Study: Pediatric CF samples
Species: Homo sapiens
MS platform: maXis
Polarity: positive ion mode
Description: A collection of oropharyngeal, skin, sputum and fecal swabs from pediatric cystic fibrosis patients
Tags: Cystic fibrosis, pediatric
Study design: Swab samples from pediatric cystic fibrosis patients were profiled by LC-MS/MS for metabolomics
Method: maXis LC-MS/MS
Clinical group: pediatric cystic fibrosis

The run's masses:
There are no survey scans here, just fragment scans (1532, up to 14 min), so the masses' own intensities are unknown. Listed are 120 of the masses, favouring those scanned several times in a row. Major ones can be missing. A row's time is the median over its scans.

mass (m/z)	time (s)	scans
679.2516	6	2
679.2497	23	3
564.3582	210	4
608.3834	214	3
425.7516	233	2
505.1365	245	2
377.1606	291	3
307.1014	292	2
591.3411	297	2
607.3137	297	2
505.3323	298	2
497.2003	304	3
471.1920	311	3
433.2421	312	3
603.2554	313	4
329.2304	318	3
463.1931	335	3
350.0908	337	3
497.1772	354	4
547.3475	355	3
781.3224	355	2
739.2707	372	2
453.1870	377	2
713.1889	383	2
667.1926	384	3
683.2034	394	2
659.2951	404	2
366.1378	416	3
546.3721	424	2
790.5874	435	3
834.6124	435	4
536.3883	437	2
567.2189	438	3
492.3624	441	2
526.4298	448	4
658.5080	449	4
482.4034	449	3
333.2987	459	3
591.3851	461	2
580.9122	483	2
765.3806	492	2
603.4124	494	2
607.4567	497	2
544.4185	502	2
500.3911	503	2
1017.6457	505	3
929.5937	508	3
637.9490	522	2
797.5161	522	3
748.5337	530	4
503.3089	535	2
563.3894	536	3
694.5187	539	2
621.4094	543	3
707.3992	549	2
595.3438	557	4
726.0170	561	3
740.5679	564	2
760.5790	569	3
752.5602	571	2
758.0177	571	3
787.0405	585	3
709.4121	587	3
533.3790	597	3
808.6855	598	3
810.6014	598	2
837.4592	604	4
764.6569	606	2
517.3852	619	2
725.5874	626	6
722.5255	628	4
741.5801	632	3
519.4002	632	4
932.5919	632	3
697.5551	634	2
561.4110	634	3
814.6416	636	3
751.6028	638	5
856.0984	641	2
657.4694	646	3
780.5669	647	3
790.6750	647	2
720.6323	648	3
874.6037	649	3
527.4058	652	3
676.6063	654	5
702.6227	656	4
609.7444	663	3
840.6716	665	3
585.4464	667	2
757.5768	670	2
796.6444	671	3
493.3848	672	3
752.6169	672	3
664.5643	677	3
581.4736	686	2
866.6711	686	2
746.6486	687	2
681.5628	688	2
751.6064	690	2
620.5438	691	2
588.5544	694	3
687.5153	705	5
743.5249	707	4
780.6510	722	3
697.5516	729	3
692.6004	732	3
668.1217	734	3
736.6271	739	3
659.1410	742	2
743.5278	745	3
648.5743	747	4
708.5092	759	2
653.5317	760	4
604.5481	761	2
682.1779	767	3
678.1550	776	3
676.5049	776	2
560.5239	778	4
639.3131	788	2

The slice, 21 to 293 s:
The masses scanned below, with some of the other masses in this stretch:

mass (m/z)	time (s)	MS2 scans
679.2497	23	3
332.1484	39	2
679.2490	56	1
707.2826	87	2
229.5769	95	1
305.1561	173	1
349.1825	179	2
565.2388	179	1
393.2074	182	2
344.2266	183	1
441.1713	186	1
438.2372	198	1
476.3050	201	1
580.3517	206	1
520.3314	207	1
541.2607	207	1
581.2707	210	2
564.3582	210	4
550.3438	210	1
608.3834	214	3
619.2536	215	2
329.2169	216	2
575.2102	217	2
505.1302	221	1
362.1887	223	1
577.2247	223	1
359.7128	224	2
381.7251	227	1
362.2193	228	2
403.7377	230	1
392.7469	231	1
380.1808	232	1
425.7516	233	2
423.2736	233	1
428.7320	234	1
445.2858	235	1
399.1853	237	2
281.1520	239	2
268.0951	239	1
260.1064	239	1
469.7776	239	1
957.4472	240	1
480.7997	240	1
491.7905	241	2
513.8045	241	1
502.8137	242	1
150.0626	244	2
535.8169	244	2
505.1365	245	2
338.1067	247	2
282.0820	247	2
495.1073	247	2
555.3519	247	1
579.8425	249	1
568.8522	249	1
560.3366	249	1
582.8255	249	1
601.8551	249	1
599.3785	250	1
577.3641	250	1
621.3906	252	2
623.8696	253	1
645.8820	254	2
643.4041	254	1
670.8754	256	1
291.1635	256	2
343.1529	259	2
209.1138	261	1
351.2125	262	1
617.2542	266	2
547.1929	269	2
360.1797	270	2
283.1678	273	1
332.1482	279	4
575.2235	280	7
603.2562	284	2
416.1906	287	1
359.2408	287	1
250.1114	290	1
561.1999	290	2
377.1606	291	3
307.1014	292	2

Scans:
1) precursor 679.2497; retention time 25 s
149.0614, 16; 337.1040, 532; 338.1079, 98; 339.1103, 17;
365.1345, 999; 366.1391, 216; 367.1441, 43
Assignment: Ion C27H43N4O14S+; neutral C27H42N4O14S, RDBE 9; structure open.

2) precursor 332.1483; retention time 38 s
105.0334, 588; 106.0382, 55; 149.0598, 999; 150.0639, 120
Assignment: [M+NH4]+ of C18H18O5: Diethylene glycol dibenzoate, O=C(OCCOCCOC(=O)c1ccccc1)c1ccccc1. Confidence 0.97.
Possible structures for C18H18O5 [M+NH4]+ (probability): Diethylene glycol dibenzoate, O=C(OCCOCCOC(=O)c1ccccc1)c1ccccc1 (97%) | not listed (3%)

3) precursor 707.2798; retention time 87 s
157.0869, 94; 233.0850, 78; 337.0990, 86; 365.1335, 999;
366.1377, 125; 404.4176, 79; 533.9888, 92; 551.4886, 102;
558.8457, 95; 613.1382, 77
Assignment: Tentatively Di(propylene glycol) dibenzoate, CC(COCC(C)OC(=O)c1ccccc1)OC(=O)c1ccccc1 (C20H22O5, [2M+Na]+). Another ion of the same compound would help confirm this. Confidence 0.51.

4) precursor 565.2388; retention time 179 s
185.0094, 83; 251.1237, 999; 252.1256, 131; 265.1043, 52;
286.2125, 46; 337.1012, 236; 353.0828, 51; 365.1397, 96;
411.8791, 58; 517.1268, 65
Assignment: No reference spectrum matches. Formula candidates: C28H41N2O6S2+, score 0.08.

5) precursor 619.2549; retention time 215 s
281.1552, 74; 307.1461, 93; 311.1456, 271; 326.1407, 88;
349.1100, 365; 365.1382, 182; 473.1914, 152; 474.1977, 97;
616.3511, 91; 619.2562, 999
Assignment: Best ion formula, uncertain: C26H44NaO15+. A better scan would help confirm this.

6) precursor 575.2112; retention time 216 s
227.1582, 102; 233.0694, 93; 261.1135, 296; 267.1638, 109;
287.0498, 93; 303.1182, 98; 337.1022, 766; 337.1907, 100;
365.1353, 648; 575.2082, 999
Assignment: Best ion formula, uncertain: C27H36NaO12+. A better scan would help confirm this. Confidence 0.74.

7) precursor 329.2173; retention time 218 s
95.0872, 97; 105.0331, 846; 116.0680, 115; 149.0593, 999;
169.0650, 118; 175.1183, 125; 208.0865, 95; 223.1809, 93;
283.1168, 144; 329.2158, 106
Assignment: Likely formula C15H28N4O4 ([M+H]+, ion C15H29N4O4+). A better scan would help confirm this. Confidence 0.92.
Possible structures for C15H28N4O4 [M+H]+ (probability): CCCCCC(=O)CCC(=O)NC(CCCNC(=N)N)C(=O)O (in silico) (10%) | CC(C)CCC(=O)CCC(=O)NC(CCCNC(=N)N)C(=O)O (in silico) (3%) | not listed (87%)

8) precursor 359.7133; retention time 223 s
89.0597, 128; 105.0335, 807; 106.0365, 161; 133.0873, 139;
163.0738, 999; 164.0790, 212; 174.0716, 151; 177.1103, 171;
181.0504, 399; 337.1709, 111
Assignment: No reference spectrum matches. No formula scored well. Low-mass fragments fit 89.0597 C4H9O2+.

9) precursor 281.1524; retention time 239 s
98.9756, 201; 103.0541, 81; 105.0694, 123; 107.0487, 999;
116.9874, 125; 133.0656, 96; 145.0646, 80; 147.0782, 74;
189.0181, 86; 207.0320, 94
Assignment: Best ion formula, uncertain: C19H21O2+. Confidence 0.84.

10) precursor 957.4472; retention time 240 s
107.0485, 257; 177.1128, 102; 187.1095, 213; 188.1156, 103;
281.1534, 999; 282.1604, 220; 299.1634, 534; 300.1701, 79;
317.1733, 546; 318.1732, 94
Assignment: Ion formula C50H69O18+; adduct and structure open. Confidence 0.94.

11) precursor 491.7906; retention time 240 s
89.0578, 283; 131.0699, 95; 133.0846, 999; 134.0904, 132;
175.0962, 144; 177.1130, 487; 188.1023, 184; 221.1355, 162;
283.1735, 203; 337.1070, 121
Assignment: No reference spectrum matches. No formula scored well. Low-mass fragments fit 131.0699 C6H11O3+.

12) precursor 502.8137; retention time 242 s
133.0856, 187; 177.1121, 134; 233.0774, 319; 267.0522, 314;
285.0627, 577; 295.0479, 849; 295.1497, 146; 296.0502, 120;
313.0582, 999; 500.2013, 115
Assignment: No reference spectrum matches. No formula scored well. Low-mass fragments fit 133.0856 C6H13O3+.

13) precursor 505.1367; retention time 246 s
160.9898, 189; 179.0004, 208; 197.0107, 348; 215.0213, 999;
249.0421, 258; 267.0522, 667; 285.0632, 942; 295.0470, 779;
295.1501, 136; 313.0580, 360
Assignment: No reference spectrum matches. Formula candidates: C22H25N4O8S+, score 0.09.

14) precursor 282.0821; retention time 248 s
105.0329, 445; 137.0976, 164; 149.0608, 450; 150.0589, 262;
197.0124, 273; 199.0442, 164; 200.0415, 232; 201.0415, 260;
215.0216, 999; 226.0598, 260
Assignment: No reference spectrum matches. No formula scored well.

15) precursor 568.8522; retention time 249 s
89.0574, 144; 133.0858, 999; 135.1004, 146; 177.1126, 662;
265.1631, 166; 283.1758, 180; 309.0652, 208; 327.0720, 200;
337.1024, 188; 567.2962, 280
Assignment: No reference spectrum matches. No formula scored well. Low-mass fragments fit 135.1004 C6H15O3+, 133.0858 C6H13O3+.

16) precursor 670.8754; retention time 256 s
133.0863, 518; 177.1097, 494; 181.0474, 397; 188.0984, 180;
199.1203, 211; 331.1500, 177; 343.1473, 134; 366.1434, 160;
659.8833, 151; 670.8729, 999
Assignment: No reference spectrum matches. No formula scored well. Low-mass fragments fit 133.0863 C6H13O3+.

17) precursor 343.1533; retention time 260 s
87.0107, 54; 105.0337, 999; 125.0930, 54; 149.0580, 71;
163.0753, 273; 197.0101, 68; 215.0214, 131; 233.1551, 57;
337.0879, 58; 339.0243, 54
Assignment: [M+H]+ of C20H22O5; probably Di(propylene glycol) dibenzoate, CC(COCC(C)OC(=O)c1ccccc1)OC(=O)c1ccccc1 or a near isomer. Confidence 0.74.
Possible structures for C20H22O5 [M+H]+ (probability): Di(propylene glycol) dibenzoate, CC(COCC(C)OC(=O)c1ccccc1)OC(=O)c1ccccc1 (43%) | 3-(2-benzoyloxypropoxy)propyl benzoate, CC(COCCCOC(=O)c1ccccc1)OC(=O)c1ccccc1 (11%) | 2-(2-benzoyloxypropoxy)propyl benzoate, CC(COC(=O)c1ccccc1)OCC(C)OC(=O)c1ccccc1 (10%) | not listed (36%)

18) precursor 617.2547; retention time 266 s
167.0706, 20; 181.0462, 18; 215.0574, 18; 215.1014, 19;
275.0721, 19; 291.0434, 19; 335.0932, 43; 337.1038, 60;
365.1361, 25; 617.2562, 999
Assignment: Best ion formula, uncertain: C30H42NaO12+. A better scan would help confirm this. Confidence 0.82.

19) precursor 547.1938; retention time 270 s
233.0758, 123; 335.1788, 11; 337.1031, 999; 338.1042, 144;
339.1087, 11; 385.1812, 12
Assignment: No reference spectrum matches. Formula candidates: C23H35N2O11S+, score 0.35.

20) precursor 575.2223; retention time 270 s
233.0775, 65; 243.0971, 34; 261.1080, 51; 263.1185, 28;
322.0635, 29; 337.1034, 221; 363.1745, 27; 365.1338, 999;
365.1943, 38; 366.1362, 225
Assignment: Likely formula C31H36O9 ([M+Na]+, ion C31H36NaO9+). A better scan would help confirm this. Confidence 0.73.

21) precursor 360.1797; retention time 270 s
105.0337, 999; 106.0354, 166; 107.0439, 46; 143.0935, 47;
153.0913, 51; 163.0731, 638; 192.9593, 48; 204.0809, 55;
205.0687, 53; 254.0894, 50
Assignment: Best ion formula, uncertain: C20H26NO5+. Confidence 0.81.

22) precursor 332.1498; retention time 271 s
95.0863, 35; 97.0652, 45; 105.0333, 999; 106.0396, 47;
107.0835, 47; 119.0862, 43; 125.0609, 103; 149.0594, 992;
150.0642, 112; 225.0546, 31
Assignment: Best ion formula, uncertain: C18H22NO5+. A better scan would help confirm this. Confidence 0.84.

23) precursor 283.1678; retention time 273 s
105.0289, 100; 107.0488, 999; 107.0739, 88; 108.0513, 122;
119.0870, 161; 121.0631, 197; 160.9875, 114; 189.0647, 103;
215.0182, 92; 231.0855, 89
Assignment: Best ion formula, uncertain: C19H23O2+. Confidence 0.80.

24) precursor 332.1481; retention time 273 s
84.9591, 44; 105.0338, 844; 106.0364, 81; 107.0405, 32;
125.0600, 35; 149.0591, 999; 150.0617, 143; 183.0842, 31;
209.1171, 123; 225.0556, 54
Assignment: Best ion formula, uncertain: C18H22NO5+. A better scan would help confirm this. Confidence 0.82.

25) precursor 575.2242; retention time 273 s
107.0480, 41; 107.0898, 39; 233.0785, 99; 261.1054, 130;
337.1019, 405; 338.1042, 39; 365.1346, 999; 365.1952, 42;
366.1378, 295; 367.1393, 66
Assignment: Likely formula C31H36O9 ([M+Na]+, ion C31H36NaO9+). A better scan would help confirm this. Confidence 0.73.

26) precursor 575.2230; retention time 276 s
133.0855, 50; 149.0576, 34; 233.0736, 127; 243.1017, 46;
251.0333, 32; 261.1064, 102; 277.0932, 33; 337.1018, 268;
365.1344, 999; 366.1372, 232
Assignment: Likely formula C31H36O9 ([M+Na]+, ion C31H36NaO9+). A better scan would help confirm this. Confidence 0.74.

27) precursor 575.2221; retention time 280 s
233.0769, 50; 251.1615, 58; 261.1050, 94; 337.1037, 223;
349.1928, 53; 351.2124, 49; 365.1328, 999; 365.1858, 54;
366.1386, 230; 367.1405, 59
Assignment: Best ion formula, uncertain: C31H36NaO9+. A better scan would help confirm this.

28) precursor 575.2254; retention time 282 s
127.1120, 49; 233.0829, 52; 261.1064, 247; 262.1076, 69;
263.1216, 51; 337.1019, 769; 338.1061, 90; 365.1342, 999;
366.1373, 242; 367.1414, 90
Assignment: Likely formula C31H36O9 ([M+Na]+, ion C31H36NaO9+). Confidence 0.76.

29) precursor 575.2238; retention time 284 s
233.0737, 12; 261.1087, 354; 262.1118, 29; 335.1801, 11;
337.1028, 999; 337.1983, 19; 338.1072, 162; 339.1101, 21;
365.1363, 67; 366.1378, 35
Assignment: Best ion formula, uncertain: C31H36NaO9+. Confidence 0.60.

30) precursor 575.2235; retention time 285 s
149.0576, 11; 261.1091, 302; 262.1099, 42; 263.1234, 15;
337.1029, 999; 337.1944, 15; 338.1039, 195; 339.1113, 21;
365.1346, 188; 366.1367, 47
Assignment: Best ion formula, uncertain: C31H36NaO9+. Confidence 0.60.

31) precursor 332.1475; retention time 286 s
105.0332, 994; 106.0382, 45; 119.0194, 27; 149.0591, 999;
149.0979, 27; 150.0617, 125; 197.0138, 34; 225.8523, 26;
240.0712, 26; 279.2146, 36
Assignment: [M+NH4]+ of C18H18O5: Diethylene glycol dibenzoate, O=C(OCCOCCOC(=O)c1ccccc1)c1ccccc1. Confidence 0.91. Class: Benzene and substituted derivatives. A better scan would help confirm this.
Possible structures for C18H18O5 [M+NH4]+ (probability): Diethylene glycol dibenzoate, O=C(OCCOCCOC(=O)c1ccccc1)c1ccccc1 (91%) | not listed (9%)

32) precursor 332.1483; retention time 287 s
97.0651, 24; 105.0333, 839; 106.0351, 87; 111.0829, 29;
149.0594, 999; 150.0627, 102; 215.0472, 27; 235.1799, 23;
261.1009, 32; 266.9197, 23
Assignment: [M+NH4]+ of C18H18O5: Diethylene glycol dibenzoate, O=C(OCCOCCOC(=O)c1ccccc1)c1ccccc1. Confidence 0.92.
Possible structures for C18H18O5 [M+NH4]+ (probability): Diethylene glycol dibenzoate, O=C(OCCOCCOC(=O)c1ccccc1)c1ccccc1 (92%) | not listed (8%)

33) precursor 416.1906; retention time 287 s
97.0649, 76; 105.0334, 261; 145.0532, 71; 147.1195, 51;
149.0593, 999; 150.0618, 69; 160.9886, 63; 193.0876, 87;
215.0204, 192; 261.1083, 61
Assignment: Best ion formula, uncertain: C19H30NO9+. A better scan would help confirm this. Confidence 0.71.
Possible structures for C19H26O9 [M+NH4]+ (probability): O=C(O)CCC(=O)OCCOCCOCCOCCOC(=O)c1ccccc1 (in silico) (12%) | not listed (88%)

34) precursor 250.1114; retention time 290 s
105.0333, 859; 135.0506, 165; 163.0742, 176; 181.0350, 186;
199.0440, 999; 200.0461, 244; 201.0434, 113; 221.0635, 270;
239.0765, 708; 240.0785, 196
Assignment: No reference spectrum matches. No formula scored well.

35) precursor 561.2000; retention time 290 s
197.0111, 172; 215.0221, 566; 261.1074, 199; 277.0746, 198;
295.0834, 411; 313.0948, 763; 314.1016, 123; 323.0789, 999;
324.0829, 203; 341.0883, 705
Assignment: Likely formula C29H28F4N2O5 ([M+H]+, ion C29H29F4N2O5+). A better scan would help confirm this. Confidence 0.74.
Possible structures for C29H28F4N2O5 [M+H]+ (probability): COCCCOC(=O)Cc1ccc(C)cc1OCc1cc(-c2ccnc(CN)c2F)c2occ(C(F)(F)F)c2c1 (21%) | not listed (79%)

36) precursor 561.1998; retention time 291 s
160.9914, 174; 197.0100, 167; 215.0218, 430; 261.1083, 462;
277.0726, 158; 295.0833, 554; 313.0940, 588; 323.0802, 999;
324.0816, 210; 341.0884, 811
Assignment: Likely formula C29H28F4N2O5 ([M+H]+, ion C29H29F4N2O5+). A better scan would help confirm this. Confidence 0.75.
Possible structures for C29H28F4N2O5 [M+H]+ (probability): COCCCOC(=O)Cc1ccc(C)cc1OCc1cc(-c2ccnc(CN)c2F)c2occ(C(F)(F)F)c2c1 (21%) | not listed (79%)

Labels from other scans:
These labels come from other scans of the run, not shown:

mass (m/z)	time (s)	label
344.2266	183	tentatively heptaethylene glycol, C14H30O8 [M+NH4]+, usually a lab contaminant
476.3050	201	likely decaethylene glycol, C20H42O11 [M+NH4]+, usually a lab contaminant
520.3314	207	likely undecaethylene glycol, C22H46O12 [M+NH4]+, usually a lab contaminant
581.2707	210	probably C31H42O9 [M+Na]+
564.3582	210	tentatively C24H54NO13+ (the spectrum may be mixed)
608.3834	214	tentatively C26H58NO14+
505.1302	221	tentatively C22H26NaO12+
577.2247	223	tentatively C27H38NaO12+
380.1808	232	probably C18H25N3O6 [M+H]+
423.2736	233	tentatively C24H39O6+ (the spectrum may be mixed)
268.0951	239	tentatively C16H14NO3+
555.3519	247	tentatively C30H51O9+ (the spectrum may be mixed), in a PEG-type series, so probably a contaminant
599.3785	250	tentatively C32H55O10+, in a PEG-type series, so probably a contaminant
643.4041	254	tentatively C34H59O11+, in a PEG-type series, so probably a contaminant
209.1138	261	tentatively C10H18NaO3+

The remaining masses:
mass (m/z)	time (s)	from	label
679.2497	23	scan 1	C27H43N4O14S+
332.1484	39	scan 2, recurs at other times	Diethylene glycol dibenzoate, C18H18O5 [M+NH4]+, usually a lab contaminant (perhaps background, or a peak's tail)
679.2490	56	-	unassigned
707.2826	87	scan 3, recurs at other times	tentatively Di(propylene glycol) dibenzoate, C20H22O5 [2M+Na]+, usually a lab contaminant (perhaps background, or a peak's tail)
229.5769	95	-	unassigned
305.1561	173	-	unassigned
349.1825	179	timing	probably [M+Na]+ of the molecule that gives 344.2266 (tentatively heptaethylene glycol), usually a lab contaminant
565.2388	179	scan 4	unassigned
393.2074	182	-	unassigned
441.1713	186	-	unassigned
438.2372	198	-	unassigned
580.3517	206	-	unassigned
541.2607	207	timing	probably [M+K]+ of the molecule that gives 520.3314 (likely undecaethylene glycol), usually a lab contaminant
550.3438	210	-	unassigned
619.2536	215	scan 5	tentatively C26H44NaO15+
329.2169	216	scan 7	probably C15H28N4O4 [M+H]+
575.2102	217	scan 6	tentatively C27H36NaO12+
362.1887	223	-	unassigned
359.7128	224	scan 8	unassigned
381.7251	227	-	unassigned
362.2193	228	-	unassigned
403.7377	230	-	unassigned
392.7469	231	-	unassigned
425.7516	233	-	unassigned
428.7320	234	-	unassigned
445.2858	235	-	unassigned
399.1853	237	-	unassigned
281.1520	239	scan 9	tentatively C19H21O2+
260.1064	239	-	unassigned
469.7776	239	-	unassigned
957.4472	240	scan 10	C50H69O18+
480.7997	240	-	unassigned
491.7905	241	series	likely a PEG-type polymer or detergent, one of a series with steps of C2H4O
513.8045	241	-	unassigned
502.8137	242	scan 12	unassigned
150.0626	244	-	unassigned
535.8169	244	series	likely a PEG-type polymer or detergent, one of a series with steps of C2H4O
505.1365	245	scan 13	unassigned
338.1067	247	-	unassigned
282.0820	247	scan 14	unassigned
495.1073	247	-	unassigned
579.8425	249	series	likely a PEG-type polymer or detergent, one of a series with steps of C2H4O
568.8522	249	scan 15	unassigned
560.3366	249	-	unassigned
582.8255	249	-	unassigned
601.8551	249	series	likely a PEG-type polymer or detergent, one of a series with steps of C2H4O
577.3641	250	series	likely a PEG-type polymer or detergent, one of a series with steps of C2H4O
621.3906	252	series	likely a PEG-type polymer or detergent, one of a series with steps of C2H4O
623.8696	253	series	likely a PEG-type polymer or detergent, one of a series with steps of C2H4O
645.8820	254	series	likely a PEG-type polymer or detergent, one of a series with steps of C2H4O
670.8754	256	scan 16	unassigned
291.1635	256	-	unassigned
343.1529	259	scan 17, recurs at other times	likely Di(propylene glycol) dibenzoate or an isomer, C20H22O5 [M+H]+, usually a lab contaminant (perhaps background, or a peak's tail)
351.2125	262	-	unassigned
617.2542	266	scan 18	tentatively C30H42NaO12+
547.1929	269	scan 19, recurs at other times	unassigned (perhaps background, or a peak's tail)
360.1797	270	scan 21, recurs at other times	tentatively C20H26NO5+ (perhaps background, or a peak's tail)
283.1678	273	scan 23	tentatively C19H23O2+
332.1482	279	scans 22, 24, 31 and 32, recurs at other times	likely Diethylene glycol dibenzoate, C18H18O5 [M+NH4]+, usually a lab contaminant (perhaps background, or a peak's tail)
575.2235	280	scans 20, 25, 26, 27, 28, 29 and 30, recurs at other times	probably C31H36O9 [M+Na]+ (perhaps background, or a peak's tail)
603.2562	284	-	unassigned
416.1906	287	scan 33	tentatively C19H30NO9+
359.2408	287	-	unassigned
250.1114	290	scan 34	unassigned
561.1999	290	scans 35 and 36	probably C29H28F4N2O5 [M+H]+
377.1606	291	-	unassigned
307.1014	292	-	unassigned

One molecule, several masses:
- At 183 s, 2 masses probably come from one molecule, tentatively heptaethylene glycol (C14H30O8), usually a lab contaminant: 344.2266 [M+NH4]+ and 349.1825 [M+Na]+.
- At 207 s, 2 masses probably come from one molecule, likely undecaethylene glycol (C22H46O12), usually a lab contaminant: 520.3314 [M+NH4]+ and 541.2607 [M+K]+.